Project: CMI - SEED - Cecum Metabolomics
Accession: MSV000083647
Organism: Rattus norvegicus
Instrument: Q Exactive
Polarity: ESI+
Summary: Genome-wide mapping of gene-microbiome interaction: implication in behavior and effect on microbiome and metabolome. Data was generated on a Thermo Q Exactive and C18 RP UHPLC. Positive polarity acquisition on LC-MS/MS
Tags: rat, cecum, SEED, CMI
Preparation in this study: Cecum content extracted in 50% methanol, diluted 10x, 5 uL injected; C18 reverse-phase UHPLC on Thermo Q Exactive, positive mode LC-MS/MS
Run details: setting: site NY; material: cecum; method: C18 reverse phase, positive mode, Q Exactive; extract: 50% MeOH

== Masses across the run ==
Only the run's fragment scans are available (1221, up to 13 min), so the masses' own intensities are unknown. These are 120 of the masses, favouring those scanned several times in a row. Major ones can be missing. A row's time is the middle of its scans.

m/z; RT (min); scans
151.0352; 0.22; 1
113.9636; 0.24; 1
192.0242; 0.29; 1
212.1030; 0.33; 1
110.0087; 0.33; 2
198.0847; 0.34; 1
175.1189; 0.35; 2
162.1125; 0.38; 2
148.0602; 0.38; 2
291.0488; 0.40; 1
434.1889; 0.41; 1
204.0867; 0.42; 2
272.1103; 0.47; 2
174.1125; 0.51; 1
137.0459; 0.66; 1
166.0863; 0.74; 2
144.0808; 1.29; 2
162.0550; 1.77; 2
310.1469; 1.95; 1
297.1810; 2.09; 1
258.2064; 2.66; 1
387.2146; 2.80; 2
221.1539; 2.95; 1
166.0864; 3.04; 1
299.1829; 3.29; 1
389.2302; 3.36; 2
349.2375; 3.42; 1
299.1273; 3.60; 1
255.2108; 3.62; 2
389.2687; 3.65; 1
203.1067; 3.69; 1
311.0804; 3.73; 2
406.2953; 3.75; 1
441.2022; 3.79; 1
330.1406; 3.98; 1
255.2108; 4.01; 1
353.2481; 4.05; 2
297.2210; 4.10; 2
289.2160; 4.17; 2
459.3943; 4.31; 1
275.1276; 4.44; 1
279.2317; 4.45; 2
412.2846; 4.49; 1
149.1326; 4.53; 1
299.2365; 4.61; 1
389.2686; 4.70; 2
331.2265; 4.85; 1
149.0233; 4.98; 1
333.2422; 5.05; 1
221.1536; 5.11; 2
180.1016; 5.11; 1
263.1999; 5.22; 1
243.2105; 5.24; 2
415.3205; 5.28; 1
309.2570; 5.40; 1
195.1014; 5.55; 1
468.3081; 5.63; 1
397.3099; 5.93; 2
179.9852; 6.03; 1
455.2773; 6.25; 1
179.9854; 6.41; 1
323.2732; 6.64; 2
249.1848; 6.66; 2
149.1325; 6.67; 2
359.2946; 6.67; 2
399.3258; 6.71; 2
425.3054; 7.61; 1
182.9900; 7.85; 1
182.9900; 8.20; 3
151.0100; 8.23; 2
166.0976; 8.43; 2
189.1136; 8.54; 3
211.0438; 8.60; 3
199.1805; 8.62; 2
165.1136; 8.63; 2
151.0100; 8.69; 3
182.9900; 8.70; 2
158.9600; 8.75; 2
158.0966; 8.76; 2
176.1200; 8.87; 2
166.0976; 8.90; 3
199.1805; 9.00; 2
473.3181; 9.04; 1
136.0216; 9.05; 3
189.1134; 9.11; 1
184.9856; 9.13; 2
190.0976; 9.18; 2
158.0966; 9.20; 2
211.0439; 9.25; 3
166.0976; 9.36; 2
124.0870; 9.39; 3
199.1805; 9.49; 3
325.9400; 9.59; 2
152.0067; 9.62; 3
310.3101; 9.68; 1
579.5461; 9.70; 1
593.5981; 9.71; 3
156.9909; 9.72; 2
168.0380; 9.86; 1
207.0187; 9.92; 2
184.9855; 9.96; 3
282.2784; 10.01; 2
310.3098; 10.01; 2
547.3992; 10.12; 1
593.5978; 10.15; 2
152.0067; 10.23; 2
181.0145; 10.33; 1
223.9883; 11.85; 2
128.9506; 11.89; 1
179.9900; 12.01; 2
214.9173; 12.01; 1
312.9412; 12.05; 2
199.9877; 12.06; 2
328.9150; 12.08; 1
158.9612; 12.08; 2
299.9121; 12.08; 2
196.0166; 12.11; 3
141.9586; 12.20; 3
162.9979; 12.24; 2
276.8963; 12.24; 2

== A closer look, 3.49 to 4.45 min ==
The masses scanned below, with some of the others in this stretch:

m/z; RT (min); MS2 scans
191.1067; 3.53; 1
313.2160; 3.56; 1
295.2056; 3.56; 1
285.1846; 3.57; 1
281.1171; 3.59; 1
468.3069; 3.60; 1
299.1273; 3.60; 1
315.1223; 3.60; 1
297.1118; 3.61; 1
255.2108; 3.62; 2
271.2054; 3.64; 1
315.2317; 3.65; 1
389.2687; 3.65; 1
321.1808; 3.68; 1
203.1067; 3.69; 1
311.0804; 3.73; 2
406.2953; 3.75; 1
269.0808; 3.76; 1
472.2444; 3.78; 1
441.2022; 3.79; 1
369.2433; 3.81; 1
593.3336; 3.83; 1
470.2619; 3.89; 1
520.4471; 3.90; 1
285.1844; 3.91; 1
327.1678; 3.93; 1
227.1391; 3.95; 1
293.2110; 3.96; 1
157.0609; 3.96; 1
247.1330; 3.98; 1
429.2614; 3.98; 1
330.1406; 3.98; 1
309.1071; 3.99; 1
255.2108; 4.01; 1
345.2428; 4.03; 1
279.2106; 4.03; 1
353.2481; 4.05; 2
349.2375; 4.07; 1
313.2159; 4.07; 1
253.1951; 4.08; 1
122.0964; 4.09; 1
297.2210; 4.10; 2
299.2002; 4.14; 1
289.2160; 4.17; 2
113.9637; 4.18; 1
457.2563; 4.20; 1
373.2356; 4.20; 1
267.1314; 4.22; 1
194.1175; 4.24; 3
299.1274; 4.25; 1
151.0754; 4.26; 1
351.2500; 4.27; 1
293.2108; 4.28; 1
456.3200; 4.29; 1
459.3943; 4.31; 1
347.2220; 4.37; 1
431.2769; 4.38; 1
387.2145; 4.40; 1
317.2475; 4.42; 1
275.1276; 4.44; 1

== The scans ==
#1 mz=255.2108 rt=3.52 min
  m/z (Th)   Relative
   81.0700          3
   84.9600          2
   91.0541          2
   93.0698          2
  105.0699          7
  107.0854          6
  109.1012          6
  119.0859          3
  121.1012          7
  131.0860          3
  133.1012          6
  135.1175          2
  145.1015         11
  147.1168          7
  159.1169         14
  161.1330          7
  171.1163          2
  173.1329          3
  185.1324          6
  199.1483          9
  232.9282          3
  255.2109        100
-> C19H27+; most likely C19H30O2 as [M+H-2H2O]+. No structure assigned. Confidence 0.77. Class: Steroids and steroid derivatives.
Candidates for C19H30O2 [M+H-2H2O]+, with the chance of each: CC12C=CCC1C1C(O)CC3CC(O)CCC3(C)C1CC2, p=0.08; CC12CCC3C(CCC4CC(O)CCC43C)C1C=CC2O (in silico), p=0.03; other, p=0.89

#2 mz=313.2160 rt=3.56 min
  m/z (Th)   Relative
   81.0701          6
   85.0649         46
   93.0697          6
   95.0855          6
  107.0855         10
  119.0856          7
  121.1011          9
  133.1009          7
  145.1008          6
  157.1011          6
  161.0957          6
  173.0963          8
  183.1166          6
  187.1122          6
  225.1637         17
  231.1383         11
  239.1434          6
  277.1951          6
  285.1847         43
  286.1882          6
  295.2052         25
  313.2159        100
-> Ion formula C21H29O2+; adduct and structure open. Confidence 1.00. Class: Steroids and steroid derivatives.

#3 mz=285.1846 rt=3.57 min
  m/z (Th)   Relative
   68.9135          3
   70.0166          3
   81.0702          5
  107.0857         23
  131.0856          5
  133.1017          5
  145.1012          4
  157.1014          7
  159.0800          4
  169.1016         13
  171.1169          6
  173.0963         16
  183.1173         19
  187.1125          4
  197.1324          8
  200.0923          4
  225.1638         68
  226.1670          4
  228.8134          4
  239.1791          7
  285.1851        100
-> Ion formula C19H25O2+; adduct and structure open. Confidence 1.00.

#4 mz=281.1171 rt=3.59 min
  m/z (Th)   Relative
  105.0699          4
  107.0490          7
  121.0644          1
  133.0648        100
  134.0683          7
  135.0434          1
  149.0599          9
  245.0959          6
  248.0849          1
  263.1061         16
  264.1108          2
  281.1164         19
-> Ion formula C18H17O3+; adduct and structure open. Confidence 0.98. Class: Furanoid lignans.

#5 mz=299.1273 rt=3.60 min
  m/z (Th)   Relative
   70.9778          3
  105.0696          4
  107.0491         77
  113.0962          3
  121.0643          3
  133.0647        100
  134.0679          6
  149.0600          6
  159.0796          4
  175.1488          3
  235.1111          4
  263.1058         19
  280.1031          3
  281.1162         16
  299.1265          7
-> Enterolactone, C18H18O4, [M+H]+, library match (level 2). SMILES O=C1OCC(Cc2cccc(O)c2)C1Cc1cccc(O)c1

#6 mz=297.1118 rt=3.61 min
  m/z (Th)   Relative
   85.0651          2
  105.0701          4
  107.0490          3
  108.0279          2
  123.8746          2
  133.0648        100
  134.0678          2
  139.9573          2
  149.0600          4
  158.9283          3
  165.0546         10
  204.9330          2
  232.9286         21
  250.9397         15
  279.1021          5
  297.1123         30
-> Ion formula C18H17O4+; adduct and structure open. Confidence 1.00.

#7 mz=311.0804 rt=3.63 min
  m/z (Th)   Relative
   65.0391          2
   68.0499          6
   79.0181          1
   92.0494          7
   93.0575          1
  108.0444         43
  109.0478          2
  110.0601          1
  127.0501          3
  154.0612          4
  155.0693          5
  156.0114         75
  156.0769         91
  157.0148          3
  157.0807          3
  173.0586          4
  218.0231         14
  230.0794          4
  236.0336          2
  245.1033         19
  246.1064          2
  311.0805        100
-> C12H14N4O4S, seen as [M+H]+. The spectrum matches Sulfadimethoxine, COc1cc(NS(=O)(=O)c2ccc(N)cc2)nc(OC)n1 (MSI level 2). The isomer Sulfadoxine (COc1ncnc(NS(=O)(=O)c2ccc(N)cc2)c1OC) fits about as well.

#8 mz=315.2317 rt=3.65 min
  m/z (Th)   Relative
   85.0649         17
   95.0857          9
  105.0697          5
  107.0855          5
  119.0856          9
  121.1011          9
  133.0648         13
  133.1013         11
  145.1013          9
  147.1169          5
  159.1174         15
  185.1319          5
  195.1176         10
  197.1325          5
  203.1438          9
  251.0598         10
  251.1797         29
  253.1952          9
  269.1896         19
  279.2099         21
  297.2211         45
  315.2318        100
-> Ion formula C21H31O2+; adduct and structure open. Confidence 1.00.
Candidates, with the chance of each: 7-Dehydropregnenolone, CC(=O)C1CCC2C3=CC=C4CC(O)CCC4(C)C3CCC12C as [M+H]+, p=0.23; Alfaxalone, CC(=O)C1CCC2C3CCC4CC(O)CCC4(C)C3C(=O)CC12C as [M+H-H2O]+, p=0.14; 7alpha-hydroxypregnenolone, CC(=O)C1CCC2C3C(O)C=C4CC(O)CCC4(C)C3CCC12C as [M+H-H2O]+, p=0.03; other, p=0.60

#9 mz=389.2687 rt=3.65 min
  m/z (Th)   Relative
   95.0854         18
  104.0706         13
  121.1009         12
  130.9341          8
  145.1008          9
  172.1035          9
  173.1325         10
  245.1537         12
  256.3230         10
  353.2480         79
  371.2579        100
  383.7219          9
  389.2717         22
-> Ion formula C24H37O4+; adduct and structure open. Confidence 1.00. Class: Steroids and steroid derivatives.
Candidates, with the chance of each: 9(11),(5beta)-Cholenic acid-3alpha-ol-12-one, CC(CCC(=O)O)C1CCC2C3CCC4CC(O)CCC4(C)C3=CC(=O)C12C as [M+H]+, p=0.06; 3beta,7alpha,12alpha-Trihydroxychol-5-en-24-oic Acid, CC(CCC(=O)O)C1CCC2C3C(O)C=C4CC(O)CCC4(C)C3CC(O)C12C as [M+H-H2O]+, p=0.05; other, p=0.89

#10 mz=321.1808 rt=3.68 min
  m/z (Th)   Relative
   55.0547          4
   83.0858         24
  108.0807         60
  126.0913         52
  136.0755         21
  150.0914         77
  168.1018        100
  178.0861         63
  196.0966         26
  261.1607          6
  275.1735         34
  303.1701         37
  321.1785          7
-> C17H25N2O4+; most likely C17H24N2O4 as [M+H]+. No structure assigned. Confidence 0.92.

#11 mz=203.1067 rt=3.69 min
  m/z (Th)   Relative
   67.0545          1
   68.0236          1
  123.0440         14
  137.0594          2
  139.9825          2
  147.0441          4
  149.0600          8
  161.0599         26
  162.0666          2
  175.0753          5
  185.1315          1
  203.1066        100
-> Ion formula C13H15O2+; adduct and structure open. Confidence 0.99.

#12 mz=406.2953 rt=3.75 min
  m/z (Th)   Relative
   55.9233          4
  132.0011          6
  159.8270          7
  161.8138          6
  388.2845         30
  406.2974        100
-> Ion formula C24H40NO4+; adduct and structure open. Confidence 0.94.

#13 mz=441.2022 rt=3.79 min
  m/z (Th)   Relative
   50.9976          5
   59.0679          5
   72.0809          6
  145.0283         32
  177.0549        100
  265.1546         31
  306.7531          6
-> C24H28N2O6, seen as [M+H]+; assigned to Diferuloyl putrescine, COc1cc(C=CC(=O)NCCCCNC(=O)C=Cc2ccc(O)c(OC)c2)ccc1O. Confidence 0.94. Class: Cinnamic acids and derivatives.
Candidates for C24H28N2O6 [M+H]+, with the chance of each: Diferuloyl putrescine, COc1cc(C=CC(=O)NCCCCNC(=O)C=Cc2ccc(O)c(OC)c2)ccc1O, p=0.94; other, p=0.06

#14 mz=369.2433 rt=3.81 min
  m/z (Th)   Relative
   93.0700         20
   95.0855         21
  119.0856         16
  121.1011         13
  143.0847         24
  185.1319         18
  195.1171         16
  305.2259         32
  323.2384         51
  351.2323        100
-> Ion formula C24H33O3+; adduct and structure open. Confidence 0.96. Class: Steroids and steroid derivatives.
Candidates for C24H36O5 [M+H-2H2O]+, with the chance of each: 3a-7,12-diketo-cholanic-acid, CC(CCC(=O)O)C1CCC2C3C(=O)CC4CC(O)CCC4(C)C3CC(=O)C12C, p=0.11; 3alpha,11-Dihydroxy-12-oxo-5beta-chol-9(11)-en-24-oic Acid, CC(CCC(=O)O)C1CCC2C3CCC4CC(O)CCC4(C)C3=C(O)C(=O)C12C, p=0.07; other, p=0.82

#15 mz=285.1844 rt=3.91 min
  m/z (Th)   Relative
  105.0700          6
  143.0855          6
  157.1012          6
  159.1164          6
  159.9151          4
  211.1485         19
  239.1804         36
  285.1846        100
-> Ion formula C19H25O2+; adduct and structure open. Confidence 1.00.

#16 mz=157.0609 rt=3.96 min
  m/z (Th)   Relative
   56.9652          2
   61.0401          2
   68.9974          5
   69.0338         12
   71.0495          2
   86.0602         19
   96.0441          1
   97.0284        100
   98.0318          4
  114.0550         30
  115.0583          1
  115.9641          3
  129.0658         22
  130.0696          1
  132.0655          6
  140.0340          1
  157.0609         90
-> Ion formula C6H9N2O3+; adduct and structure open. Confidence 1.00. Class: Diazines. May be an in-source fragment.

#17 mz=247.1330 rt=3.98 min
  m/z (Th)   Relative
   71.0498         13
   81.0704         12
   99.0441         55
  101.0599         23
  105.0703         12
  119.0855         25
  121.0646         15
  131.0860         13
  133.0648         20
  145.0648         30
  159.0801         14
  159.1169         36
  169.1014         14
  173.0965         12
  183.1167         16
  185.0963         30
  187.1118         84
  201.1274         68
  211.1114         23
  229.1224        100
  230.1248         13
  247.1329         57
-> Ion formula C15H19O3+; adduct and structure open. Confidence 1.00.

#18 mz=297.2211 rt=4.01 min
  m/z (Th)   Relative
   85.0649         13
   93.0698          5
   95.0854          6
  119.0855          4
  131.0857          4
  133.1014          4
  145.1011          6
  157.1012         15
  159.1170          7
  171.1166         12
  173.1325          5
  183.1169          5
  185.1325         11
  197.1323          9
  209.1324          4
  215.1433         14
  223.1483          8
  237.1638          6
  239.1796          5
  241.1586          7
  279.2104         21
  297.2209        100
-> Ion formula C21H29O+; adduct and structure open. Confidence 0.96.

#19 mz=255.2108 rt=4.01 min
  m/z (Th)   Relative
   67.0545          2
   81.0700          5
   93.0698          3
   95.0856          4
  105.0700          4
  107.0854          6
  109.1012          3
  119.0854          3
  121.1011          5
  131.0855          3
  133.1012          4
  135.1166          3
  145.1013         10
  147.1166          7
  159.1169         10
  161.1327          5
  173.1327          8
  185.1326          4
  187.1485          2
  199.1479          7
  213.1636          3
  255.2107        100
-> Ion formula C19H27+; adduct and structure open. Confidence 1.00. Class: Steroids and steroid derivatives.

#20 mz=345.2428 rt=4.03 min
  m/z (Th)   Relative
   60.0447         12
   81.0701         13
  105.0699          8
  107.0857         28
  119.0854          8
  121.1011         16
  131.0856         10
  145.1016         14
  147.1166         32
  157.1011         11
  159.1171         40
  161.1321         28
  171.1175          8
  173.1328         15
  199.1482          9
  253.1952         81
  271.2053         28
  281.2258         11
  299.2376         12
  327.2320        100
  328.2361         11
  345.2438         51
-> Ion formula C22H33O3+; adduct and structure open. Confidence 1.00.
Candidates, with the chance of each: Dinorhyocholic acid, CC(C(=O)O)C1CCC2C3C(O)C(O)C4CC(O)CCC4(C)C3CCC12C as [M+H-2H2O]+, p=0.17; CC1C(=O)OC2CC3C4CCC5CC6OC6CC5(C)C4CCC3(C)C21 as [M+H]+, p=0.09; CC1C(=O)OC2CC3C4CCC5CC(O)C(O)CC5(C)C4CCC3(C)C21 as [M+H-H2O]+, p=0.07; CC(C(=O)O)C1CCC2C3CC(=O)C45CC4CCC5(C)C3CCC12C as [M+H]+, p=0.04; CC1C(=O)OC2CC3C4CCC5CC(=O)CCC5(C)C4CCC3(C)C21 as [M+H]+, p=0.04; other, p=0.59

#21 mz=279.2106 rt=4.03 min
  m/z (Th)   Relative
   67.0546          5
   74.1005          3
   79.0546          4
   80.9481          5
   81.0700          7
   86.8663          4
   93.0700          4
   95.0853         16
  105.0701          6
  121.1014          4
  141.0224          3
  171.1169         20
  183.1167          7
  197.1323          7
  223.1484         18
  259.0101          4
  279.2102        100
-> Best ion formula, uncertain: C21H27+. Confidence 0.64.

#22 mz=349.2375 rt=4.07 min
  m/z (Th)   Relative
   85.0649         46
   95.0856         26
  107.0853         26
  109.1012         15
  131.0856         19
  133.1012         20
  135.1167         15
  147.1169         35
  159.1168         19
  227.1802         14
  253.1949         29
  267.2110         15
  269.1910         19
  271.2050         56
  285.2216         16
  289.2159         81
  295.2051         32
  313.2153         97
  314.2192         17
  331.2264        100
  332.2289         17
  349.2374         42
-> C21H33O4+; most likely C21H32O4 as [M+H]+. No structure assigned. Confidence 0.94. Class: Steroids and steroid derivatives.
Candidates for C21H32O4 [M+H]+, with the chance of each: CC(=O)C1(O)CCC2C3CCC4CC(O)CCC4(C)C3C(=O)CC21C, p=0.35; CC(=O)C1CCC2C3CCC4CC(O)C(O)CC4(C)C3C(=O)CC12C, p=0.09; Alfadolone, CC12CC(=O)C3C(CCC4CC(O)CCC43C)C1CCC2C(=O)CO, p=0.08; CC(=O)C1CCC2C3CCC4CC(=O)C(O)(O)CC4(C)C3CCC12C, p=0.04; CC(=O)C1CCC2C3CCC4CC5(O)CCC4(C)C3(O5)C(O)CC12C, p=0.03; other, p=0.41

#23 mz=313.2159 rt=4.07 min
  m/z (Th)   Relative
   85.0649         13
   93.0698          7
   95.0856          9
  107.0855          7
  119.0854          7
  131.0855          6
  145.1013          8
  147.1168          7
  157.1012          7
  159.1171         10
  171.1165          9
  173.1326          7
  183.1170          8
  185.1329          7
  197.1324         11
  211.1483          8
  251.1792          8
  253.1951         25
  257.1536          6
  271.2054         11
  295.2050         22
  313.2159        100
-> Elutes with scan 22, and together they fit one molecule, C21H32O4, as [M+H]+ there and [M+H-2H2O]+ here. The ion is then C21H29O2+.

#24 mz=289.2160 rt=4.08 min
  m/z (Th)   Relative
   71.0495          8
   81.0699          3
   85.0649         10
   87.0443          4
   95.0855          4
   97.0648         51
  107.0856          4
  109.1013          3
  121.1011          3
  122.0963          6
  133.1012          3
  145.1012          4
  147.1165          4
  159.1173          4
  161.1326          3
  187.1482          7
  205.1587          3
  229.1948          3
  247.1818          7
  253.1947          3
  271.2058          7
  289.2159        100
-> Ion formula C19H29O2+; adduct and structure open. Confidence 1.00.

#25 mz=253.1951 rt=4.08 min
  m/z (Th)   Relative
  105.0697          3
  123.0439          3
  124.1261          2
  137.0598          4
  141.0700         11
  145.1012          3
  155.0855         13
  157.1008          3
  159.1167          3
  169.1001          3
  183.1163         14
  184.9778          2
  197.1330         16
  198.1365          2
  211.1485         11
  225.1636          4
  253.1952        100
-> Ion formula C19H25+; adduct and structure open. Confidence 1.00.

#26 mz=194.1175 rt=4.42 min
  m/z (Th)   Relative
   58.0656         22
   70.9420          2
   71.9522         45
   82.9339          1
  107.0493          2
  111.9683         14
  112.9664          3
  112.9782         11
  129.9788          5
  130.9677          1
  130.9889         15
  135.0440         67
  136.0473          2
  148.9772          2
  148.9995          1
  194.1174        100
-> C11H16NO2+; most likely C11H16NO2 as [M]+. No structure assigned. Confidence 0.81.
Candidates for C11H16NO2 [M]+, with the chance of each: (4-carboxyphenyl)methyl-trimethylazanium, C[N+](C)(C)Cc1ccc(C(=O)O)cc1, p=0.48; (3-carboxyphenyl)methyl-trimethylazanium, C[N+](C)(C)Cc1cccc(C(=O)O)c1, p=0.03; other, p=0.49

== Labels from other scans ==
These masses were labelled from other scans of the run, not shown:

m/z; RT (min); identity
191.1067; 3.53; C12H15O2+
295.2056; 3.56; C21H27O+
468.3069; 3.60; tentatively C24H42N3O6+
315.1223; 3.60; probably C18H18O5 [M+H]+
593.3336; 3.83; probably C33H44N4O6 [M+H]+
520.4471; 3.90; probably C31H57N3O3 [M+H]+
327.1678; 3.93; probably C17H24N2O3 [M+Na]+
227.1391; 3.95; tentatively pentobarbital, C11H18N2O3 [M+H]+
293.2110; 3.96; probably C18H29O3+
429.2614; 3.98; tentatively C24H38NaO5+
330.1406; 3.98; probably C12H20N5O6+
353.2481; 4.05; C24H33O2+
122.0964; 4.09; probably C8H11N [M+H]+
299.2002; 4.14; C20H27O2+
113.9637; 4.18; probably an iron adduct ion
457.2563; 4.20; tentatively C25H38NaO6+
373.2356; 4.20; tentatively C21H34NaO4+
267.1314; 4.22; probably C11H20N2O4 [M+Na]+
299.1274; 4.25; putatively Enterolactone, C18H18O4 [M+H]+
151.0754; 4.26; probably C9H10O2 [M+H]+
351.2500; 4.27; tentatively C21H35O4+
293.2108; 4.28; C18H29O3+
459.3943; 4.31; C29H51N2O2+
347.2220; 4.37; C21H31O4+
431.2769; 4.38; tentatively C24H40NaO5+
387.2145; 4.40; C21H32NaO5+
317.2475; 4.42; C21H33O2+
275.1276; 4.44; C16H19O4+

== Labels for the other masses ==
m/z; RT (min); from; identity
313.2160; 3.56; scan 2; C21H29O2+
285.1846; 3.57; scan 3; C19H25O2+
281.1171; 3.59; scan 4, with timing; probably [M+H-H2O]+ of the molecule that gives 299.1273 (putatively Enterolactone)
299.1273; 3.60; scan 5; putatively Enterolactone, C18H18O4 [M+H]+
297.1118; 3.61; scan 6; C18H17O4+
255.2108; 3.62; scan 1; probably C19H30O2 [M+H-2H2O]+
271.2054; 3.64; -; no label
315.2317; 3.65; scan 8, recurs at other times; C21H31O2+ (perhaps background, or a peak's tail)
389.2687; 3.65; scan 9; C24H37O4+
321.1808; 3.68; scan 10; probably C17H24N2O4 [M+H]+
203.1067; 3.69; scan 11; C13H15O2+
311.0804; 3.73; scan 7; putatively Sulfadimethoxine or an isomer, C12H14N4O4S [M+H]+, often an added standard
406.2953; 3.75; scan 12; C24H40NO4+
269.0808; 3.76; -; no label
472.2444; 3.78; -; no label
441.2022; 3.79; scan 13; Diferuloyl putrescine, C24H28N2O6 [M+H]+
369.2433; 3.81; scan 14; C24H33O3+
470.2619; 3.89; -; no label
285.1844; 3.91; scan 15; C19H25O2+
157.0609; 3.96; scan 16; C6H9N2O3+
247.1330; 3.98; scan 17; C15H19O3+
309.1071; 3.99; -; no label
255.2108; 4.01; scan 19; C19H27+
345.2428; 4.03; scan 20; C22H33O3+
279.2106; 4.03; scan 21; tentatively C21H27+
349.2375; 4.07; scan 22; probably C21H32O4 [M+H]+
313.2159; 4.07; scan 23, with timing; probably [M+H-2H2O]+ of the molecule that gives 349.2375 (C21H32O4)
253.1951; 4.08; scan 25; C19H25+
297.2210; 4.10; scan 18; C21H29O+
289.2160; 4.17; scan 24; C19H29O2+
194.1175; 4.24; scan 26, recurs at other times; probably C11H16NO2 [M]+ (perhaps background, or a peak's tail)
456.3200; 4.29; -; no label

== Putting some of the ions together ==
- At 3.60 min, 2 masses probably come from one molecule, putatively Enterolactone (C18H18O4): 299.1273 [M+H]+ and 281.1171 [M+H-H2O]+.
- At 4.07 min, 2 masses probably come from one molecule, C21H32O4: 349.2375 [M+H]+ and 313.2159 [M+H-2H2O]+.